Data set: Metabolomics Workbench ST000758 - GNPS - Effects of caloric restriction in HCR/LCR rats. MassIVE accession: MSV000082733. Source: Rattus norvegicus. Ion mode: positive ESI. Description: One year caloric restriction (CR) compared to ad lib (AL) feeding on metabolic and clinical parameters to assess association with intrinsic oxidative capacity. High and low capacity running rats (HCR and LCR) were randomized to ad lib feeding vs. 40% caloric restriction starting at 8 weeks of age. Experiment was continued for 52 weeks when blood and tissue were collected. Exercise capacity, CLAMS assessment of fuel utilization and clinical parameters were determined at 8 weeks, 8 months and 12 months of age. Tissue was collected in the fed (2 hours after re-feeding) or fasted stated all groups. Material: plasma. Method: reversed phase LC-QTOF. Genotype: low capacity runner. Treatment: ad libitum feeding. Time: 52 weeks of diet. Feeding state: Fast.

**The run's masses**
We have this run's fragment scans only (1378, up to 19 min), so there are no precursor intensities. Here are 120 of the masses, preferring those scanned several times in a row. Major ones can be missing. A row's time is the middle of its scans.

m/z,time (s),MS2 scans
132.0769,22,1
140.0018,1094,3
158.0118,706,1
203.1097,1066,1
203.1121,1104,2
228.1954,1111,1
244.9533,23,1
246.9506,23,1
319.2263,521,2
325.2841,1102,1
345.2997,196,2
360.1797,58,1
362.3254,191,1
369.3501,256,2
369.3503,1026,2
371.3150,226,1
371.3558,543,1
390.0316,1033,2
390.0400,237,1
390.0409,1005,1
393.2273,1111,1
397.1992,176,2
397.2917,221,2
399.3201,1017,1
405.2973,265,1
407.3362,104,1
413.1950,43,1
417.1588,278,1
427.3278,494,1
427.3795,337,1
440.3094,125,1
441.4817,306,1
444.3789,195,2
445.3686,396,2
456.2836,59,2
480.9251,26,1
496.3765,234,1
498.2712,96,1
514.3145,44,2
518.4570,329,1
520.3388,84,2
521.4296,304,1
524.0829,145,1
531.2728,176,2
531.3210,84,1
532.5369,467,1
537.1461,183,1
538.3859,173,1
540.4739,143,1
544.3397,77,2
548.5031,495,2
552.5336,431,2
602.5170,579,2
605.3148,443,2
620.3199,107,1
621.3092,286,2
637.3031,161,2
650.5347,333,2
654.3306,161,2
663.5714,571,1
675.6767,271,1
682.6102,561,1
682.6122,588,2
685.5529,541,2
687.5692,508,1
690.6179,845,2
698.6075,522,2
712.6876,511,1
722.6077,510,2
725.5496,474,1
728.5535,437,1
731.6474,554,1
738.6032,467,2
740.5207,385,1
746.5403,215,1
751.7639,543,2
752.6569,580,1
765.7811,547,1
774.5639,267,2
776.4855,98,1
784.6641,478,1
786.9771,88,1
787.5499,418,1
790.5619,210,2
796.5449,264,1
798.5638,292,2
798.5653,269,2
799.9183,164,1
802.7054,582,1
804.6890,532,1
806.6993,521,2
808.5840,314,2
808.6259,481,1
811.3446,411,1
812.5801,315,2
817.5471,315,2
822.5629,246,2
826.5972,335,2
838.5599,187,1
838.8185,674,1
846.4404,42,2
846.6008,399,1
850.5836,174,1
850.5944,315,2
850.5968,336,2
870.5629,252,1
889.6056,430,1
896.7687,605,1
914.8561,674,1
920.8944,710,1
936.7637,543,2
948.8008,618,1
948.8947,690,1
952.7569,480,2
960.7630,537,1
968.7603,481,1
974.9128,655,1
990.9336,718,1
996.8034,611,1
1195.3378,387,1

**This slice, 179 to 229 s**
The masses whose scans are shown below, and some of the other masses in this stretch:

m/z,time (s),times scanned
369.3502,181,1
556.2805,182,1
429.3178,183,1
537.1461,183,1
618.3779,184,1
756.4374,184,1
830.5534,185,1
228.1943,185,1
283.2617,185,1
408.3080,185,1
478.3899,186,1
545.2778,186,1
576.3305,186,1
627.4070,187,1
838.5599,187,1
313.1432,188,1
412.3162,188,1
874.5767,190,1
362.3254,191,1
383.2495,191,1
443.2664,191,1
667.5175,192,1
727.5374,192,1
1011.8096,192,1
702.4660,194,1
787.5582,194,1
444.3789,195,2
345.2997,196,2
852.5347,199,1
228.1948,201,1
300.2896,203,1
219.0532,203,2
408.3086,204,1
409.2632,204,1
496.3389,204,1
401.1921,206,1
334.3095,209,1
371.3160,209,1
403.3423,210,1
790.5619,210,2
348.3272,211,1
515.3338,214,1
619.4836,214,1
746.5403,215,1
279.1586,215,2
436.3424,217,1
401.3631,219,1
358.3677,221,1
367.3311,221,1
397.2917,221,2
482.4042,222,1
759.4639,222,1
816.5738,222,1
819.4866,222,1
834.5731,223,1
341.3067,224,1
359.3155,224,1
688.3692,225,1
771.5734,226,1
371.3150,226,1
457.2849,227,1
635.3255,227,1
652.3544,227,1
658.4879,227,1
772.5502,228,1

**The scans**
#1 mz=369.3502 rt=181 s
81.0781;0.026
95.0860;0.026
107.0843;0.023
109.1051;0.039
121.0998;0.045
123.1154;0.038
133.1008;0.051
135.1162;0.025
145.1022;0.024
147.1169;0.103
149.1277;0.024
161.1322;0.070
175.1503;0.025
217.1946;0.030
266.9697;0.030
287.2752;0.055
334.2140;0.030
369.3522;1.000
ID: Composition C27H45+; not identified further.

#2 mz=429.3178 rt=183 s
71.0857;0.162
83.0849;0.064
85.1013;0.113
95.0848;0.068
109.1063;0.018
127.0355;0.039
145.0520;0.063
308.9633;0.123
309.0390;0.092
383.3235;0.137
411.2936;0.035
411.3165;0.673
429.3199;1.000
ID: Ion formula probably C24H45O6+. A better scan would help confirm this.

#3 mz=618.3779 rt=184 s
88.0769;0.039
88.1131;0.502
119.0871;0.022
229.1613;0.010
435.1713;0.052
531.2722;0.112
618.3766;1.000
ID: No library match. No confident formula. Low-mass fragments fit 88.1131 C5H14N+, 88.0769 C4H10NO+.

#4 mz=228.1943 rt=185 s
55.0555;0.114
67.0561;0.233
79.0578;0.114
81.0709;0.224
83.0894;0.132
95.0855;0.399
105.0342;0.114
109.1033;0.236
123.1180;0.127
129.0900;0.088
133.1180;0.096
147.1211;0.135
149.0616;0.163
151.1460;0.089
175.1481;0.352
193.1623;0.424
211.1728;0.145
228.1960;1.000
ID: Composition C13H26NO2+; not identified further.

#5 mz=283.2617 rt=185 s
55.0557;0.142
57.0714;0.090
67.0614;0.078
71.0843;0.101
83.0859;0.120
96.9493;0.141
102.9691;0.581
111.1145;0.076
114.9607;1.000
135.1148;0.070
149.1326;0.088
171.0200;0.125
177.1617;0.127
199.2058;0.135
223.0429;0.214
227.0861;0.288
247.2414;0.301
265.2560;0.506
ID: Composition C18H35O2+; not identified further. Some main peaks are unassigned, so the spectrum may be mixed.

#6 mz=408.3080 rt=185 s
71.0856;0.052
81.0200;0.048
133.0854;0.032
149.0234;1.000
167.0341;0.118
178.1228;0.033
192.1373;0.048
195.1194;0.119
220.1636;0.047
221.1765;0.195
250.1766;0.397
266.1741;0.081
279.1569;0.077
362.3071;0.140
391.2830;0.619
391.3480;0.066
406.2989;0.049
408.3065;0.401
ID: C24H42NO4+; most likely C24H38O4 as [M+NH4]+. No structure assigned. Estimated probability 0.85. Likely class: Benzene and substituted derivatives.
Fragment ions:
  71.0856 C5H11+
  149.0234 C8H5O3+
  167.0341 C8H7O4+
  221.1765 C11H25O4+
  266.1741 C15H24NO3+
  362.3071 C23H40NO2+
  391.2830 C24H39O4+

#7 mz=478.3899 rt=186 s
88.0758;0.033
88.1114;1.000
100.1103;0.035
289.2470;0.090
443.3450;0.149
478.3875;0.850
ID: Ion formula probably C29H52NO4+. Estimated probability 0.85.
Fragment ions:
  88.1114 C5H14N+
  478.3875 C29H52NO4+ precursor

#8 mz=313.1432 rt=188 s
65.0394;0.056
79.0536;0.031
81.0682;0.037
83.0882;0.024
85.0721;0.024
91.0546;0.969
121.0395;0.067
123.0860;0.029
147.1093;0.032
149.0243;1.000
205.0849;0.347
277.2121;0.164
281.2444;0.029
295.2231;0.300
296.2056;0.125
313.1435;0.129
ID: Likely Benzyl butyl phthalate, CCCCOC(=O)c1ccccc1C(=O)OCc1ccccc1 or a close isomer (C19H20O4, [M+H]+). Estimated probability 0.80. Likely class: Benzene and substituted derivatives. A better scan would help confirm this.
Fragment ions:
  65.0394 C5H5+
  91.0546 C7H7+
  149.0243 C8H5O3+
  313.1435 C19H21O4+ precursor

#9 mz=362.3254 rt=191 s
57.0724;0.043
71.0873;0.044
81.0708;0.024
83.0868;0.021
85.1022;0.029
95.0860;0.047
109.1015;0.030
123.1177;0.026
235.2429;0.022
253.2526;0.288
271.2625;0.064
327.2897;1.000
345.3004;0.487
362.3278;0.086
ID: Probably MG 17:0, C20H40O4, as [M+NH4]+. Estimated probability 0.83.
Fragment ions:
  95.0860 C7H11+
  253.2526 C17H33O+
  271.2625 C17H35O2+
  327.2897 C20H39O3+
  345.3004 C20H41O4+
  362.3278 C20H44NO4+ precursor

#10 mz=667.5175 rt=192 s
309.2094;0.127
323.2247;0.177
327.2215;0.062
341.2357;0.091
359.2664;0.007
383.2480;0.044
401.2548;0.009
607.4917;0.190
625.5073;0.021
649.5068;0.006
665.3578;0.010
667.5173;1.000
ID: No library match. Formula candidates: C45H67N2O2+ 0.48. Mass differences fit C2H2O to 625.5073.

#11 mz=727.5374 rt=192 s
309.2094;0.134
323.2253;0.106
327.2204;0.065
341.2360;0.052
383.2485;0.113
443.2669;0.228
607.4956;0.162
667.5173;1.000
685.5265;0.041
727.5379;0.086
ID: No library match. Formula candidates: C40H76N2O7P+ 0.33; C38H81O8P2+ 0.09. Mass differences fit C2H4O2 to 667.5173.

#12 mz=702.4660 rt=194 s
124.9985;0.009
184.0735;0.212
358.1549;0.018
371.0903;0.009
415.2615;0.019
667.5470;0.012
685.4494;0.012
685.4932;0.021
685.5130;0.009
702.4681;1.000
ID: A weak lead: PS O-31:3, C37H68NO9P, [M+H]+. Estimated probability 0.59.
Fragment ions:
  184.0735 C5H15NO4P+
  415.2615 C22H40O5P+
  685.4494 C37H66O9P+
  702.4681 C37H69NO9P+ precursor

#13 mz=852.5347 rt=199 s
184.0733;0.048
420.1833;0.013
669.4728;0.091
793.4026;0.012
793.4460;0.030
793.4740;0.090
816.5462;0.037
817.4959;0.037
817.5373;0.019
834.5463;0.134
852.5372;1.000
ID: Ion formula probably C44H80NNaO11P+.

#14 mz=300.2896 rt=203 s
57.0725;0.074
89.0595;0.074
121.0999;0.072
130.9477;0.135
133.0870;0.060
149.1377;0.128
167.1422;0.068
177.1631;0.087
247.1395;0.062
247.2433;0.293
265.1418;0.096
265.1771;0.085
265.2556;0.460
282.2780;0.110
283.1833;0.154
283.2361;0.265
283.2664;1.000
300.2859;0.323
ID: Composition C18H38NO2+; not identified further. A better scan would help confirm this.

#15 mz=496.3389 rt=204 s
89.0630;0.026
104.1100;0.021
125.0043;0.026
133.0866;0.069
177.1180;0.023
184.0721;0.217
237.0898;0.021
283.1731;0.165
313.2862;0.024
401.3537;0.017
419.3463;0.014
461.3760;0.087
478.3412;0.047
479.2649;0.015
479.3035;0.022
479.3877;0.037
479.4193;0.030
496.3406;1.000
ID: Ion formula probably C24H51NO7P+. A better scan would help confirm this.

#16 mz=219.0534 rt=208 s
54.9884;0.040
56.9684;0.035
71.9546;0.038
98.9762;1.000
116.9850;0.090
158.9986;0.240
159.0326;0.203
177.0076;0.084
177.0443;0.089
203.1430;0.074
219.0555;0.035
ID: Reads as metal adduct ion. Estimated probability 0.60.

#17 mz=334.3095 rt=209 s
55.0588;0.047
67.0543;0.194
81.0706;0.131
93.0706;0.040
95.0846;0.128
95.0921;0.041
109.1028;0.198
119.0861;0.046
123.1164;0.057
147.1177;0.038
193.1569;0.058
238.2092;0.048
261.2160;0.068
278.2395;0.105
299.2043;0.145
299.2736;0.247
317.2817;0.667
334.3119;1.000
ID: Composition C22H40NO+; not identified further. A better scan would help confirm this.

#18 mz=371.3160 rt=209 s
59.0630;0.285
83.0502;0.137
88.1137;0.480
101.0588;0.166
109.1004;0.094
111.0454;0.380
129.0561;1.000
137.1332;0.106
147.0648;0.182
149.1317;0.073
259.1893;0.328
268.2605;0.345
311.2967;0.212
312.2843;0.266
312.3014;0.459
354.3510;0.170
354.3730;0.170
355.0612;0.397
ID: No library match. No confident formula. Mass differences fit C2H4O2 to 311.2967. Low-mass fragments fit 137.1332 C10H17+, 83.0502 C5H7O+.

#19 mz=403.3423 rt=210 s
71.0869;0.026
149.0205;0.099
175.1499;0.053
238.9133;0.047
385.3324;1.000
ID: C23H47O5+; most likely C23H46O5 as [M+H]+. No structure assigned. A better scan would help confirm this. Estimated probability 0.87.
Possible structures for C23H46O5 [M+H]+ (probability):
  [3-hydroxy-2,2-bis(hydroxymethyl)propyl] octadecanoate, CCCCCCCCCCCCCCCCCC(=O)OCC(CO)(CO)CO (17%)
  [2-hydroxy-3-(2-hydroxyethoxy)propyl] octadecanoate, CCCCCCCCCCCCCCCCCC(=O)OCC(O)COCCO (4%)
  CC(C)CCCCCCCCCCCCCCC(=O)OCC(CO)(CO)CO (4%)
  not listed (75%)
Fragment ions:
  385.3324 C23H45O4+

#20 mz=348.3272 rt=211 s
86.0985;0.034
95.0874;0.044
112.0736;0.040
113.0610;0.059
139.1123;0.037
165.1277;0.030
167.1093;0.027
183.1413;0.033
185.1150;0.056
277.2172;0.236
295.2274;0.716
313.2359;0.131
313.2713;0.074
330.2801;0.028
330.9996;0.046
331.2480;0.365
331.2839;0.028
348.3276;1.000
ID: Ion formula probably C23H42NO+. Some main peaks are unassigned, so the spectrum may be mixed.

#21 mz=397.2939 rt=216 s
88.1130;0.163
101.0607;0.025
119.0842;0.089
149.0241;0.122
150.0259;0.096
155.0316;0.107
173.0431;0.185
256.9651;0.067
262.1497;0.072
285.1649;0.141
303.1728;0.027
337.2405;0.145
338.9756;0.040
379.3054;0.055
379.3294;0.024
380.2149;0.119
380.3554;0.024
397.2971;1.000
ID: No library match. No confident formula. Low-mass fragments fit 101.0607 C5H9O2+, 88.1130 C5H14N+.

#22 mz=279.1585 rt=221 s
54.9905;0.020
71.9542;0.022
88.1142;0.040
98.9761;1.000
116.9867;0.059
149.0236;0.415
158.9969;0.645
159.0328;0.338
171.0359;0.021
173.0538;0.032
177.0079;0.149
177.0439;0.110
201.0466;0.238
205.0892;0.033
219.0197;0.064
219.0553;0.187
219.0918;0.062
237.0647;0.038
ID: Likely calcium adduct ion: CaC10H27N2O4+. Estimated probability 0.73.

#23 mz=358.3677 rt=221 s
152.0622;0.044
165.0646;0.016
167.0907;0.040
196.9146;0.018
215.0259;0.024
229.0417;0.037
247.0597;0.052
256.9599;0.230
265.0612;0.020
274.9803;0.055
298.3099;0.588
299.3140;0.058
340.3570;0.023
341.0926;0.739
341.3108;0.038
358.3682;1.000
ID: Composition C22H48NO2+; not identified further. A better scan would help confirm this.

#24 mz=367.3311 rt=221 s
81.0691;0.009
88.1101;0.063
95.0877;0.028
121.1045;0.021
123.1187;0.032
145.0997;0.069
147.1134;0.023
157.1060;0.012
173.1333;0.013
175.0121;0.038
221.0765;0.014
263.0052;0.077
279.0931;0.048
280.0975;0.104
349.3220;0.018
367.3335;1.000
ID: Ion formula probably C22H43N2O2+. This spectrum alone may not be enough to confirm it.

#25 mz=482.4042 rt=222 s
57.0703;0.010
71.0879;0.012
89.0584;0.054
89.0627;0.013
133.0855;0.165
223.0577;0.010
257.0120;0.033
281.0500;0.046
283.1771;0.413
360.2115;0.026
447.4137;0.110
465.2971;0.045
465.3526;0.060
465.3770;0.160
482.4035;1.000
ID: C25H56NO7+; most likely C25H52O7 as [M+NH4]+. No structure assigned. Estimated probability 0.89. Likely class: Organooxygen compounds.
Possible structures for C25H52O7 [M+NH4]+ (probability):
  CCCCCCCCCCCCCOCCOCCOCCOCCOCCOCCO (22%)
  CCCCCCCCCCCC(C)OCCOCCOCCOCCOCCOCCO (in silico) (10%)
  not listed (68%)
Fragment ions:
  283.1771 C12H27O7+
  465.3770 C25H53O7+
  482.4035 C25H56NO7+ precursor

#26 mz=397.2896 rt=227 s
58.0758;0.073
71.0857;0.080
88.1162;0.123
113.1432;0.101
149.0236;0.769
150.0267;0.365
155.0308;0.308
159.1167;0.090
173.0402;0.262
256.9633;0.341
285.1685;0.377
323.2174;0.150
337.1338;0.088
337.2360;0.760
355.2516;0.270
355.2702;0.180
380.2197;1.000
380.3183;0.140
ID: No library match. No confident formula. Low-mass fragments fit 159.1167 C12H15+, 71.0857 C5H11+.

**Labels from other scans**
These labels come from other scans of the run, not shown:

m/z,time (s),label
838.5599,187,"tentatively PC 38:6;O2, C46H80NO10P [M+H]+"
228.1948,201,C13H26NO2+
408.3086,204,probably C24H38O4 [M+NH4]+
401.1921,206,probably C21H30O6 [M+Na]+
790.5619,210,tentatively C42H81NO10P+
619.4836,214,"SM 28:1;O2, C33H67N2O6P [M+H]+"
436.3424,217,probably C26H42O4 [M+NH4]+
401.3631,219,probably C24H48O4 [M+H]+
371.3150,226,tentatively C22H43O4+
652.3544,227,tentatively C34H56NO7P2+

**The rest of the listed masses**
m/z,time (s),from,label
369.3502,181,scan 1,probably C27H45+
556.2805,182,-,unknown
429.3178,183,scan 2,tentatively C24H45O6+
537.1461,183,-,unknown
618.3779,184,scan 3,unknown
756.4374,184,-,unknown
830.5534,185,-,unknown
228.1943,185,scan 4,probably C13H26NO2+
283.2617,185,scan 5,probably C18H35O2+ (the spectrum may be mixed)
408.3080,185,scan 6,probably C24H38O4 [M+NH4]+
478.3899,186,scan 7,tentatively C29H52NO4+
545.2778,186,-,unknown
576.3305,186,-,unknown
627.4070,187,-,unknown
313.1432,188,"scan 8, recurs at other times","likely Benzyl butyl phthalate or an isomer, C19H20O4 [M+H]+, usually a lab contaminant (perhaps background, or a peak's tail)"
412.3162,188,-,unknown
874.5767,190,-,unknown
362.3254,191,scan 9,"likely MG 17:0, C20H40O4 [M+NH4]+"
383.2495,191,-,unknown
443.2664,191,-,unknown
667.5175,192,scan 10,unknown
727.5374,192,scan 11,unknown
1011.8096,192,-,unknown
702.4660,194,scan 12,"tentatively PS O-31:3, C37H68NO9P [M+H]+"
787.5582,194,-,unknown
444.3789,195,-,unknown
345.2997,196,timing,probably [M+H]+ of the molecule that gives 362.3254 (likely MG 17:0)
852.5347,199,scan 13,tentatively C44H80NNaO11P+
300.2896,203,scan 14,probably C18H38NO2+
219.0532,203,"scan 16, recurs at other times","probably a metal adduct ion (perhaps background, or a peak's tail)"
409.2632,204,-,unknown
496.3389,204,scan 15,tentatively C24H51NO7P+
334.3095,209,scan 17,probably C22H40NO+
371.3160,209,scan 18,unknown
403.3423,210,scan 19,probably C23H46O5 [M+H]+
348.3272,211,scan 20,tentatively C23H42NO+ (the spectrum may be mixed)
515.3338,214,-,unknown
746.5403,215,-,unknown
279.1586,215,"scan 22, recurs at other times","probably a calcium adduct ion (perhaps background, or a peak's tail)"
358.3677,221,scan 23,probably C22H48NO2+
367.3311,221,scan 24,tentatively C22H43N2O2+
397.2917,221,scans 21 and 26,unknown
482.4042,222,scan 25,probably C25H52O7 [M+NH4]+
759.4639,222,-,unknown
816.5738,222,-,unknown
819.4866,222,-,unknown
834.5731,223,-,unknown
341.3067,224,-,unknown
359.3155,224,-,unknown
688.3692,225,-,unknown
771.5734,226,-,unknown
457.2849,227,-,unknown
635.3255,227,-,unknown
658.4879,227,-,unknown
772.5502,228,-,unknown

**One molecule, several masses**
- At 191 s, 2 masses probably come from one molecule, likely MG 17:0 (C20H40O4): 362.3254 [M+NH4]+ and 345.2997 [M+H]+.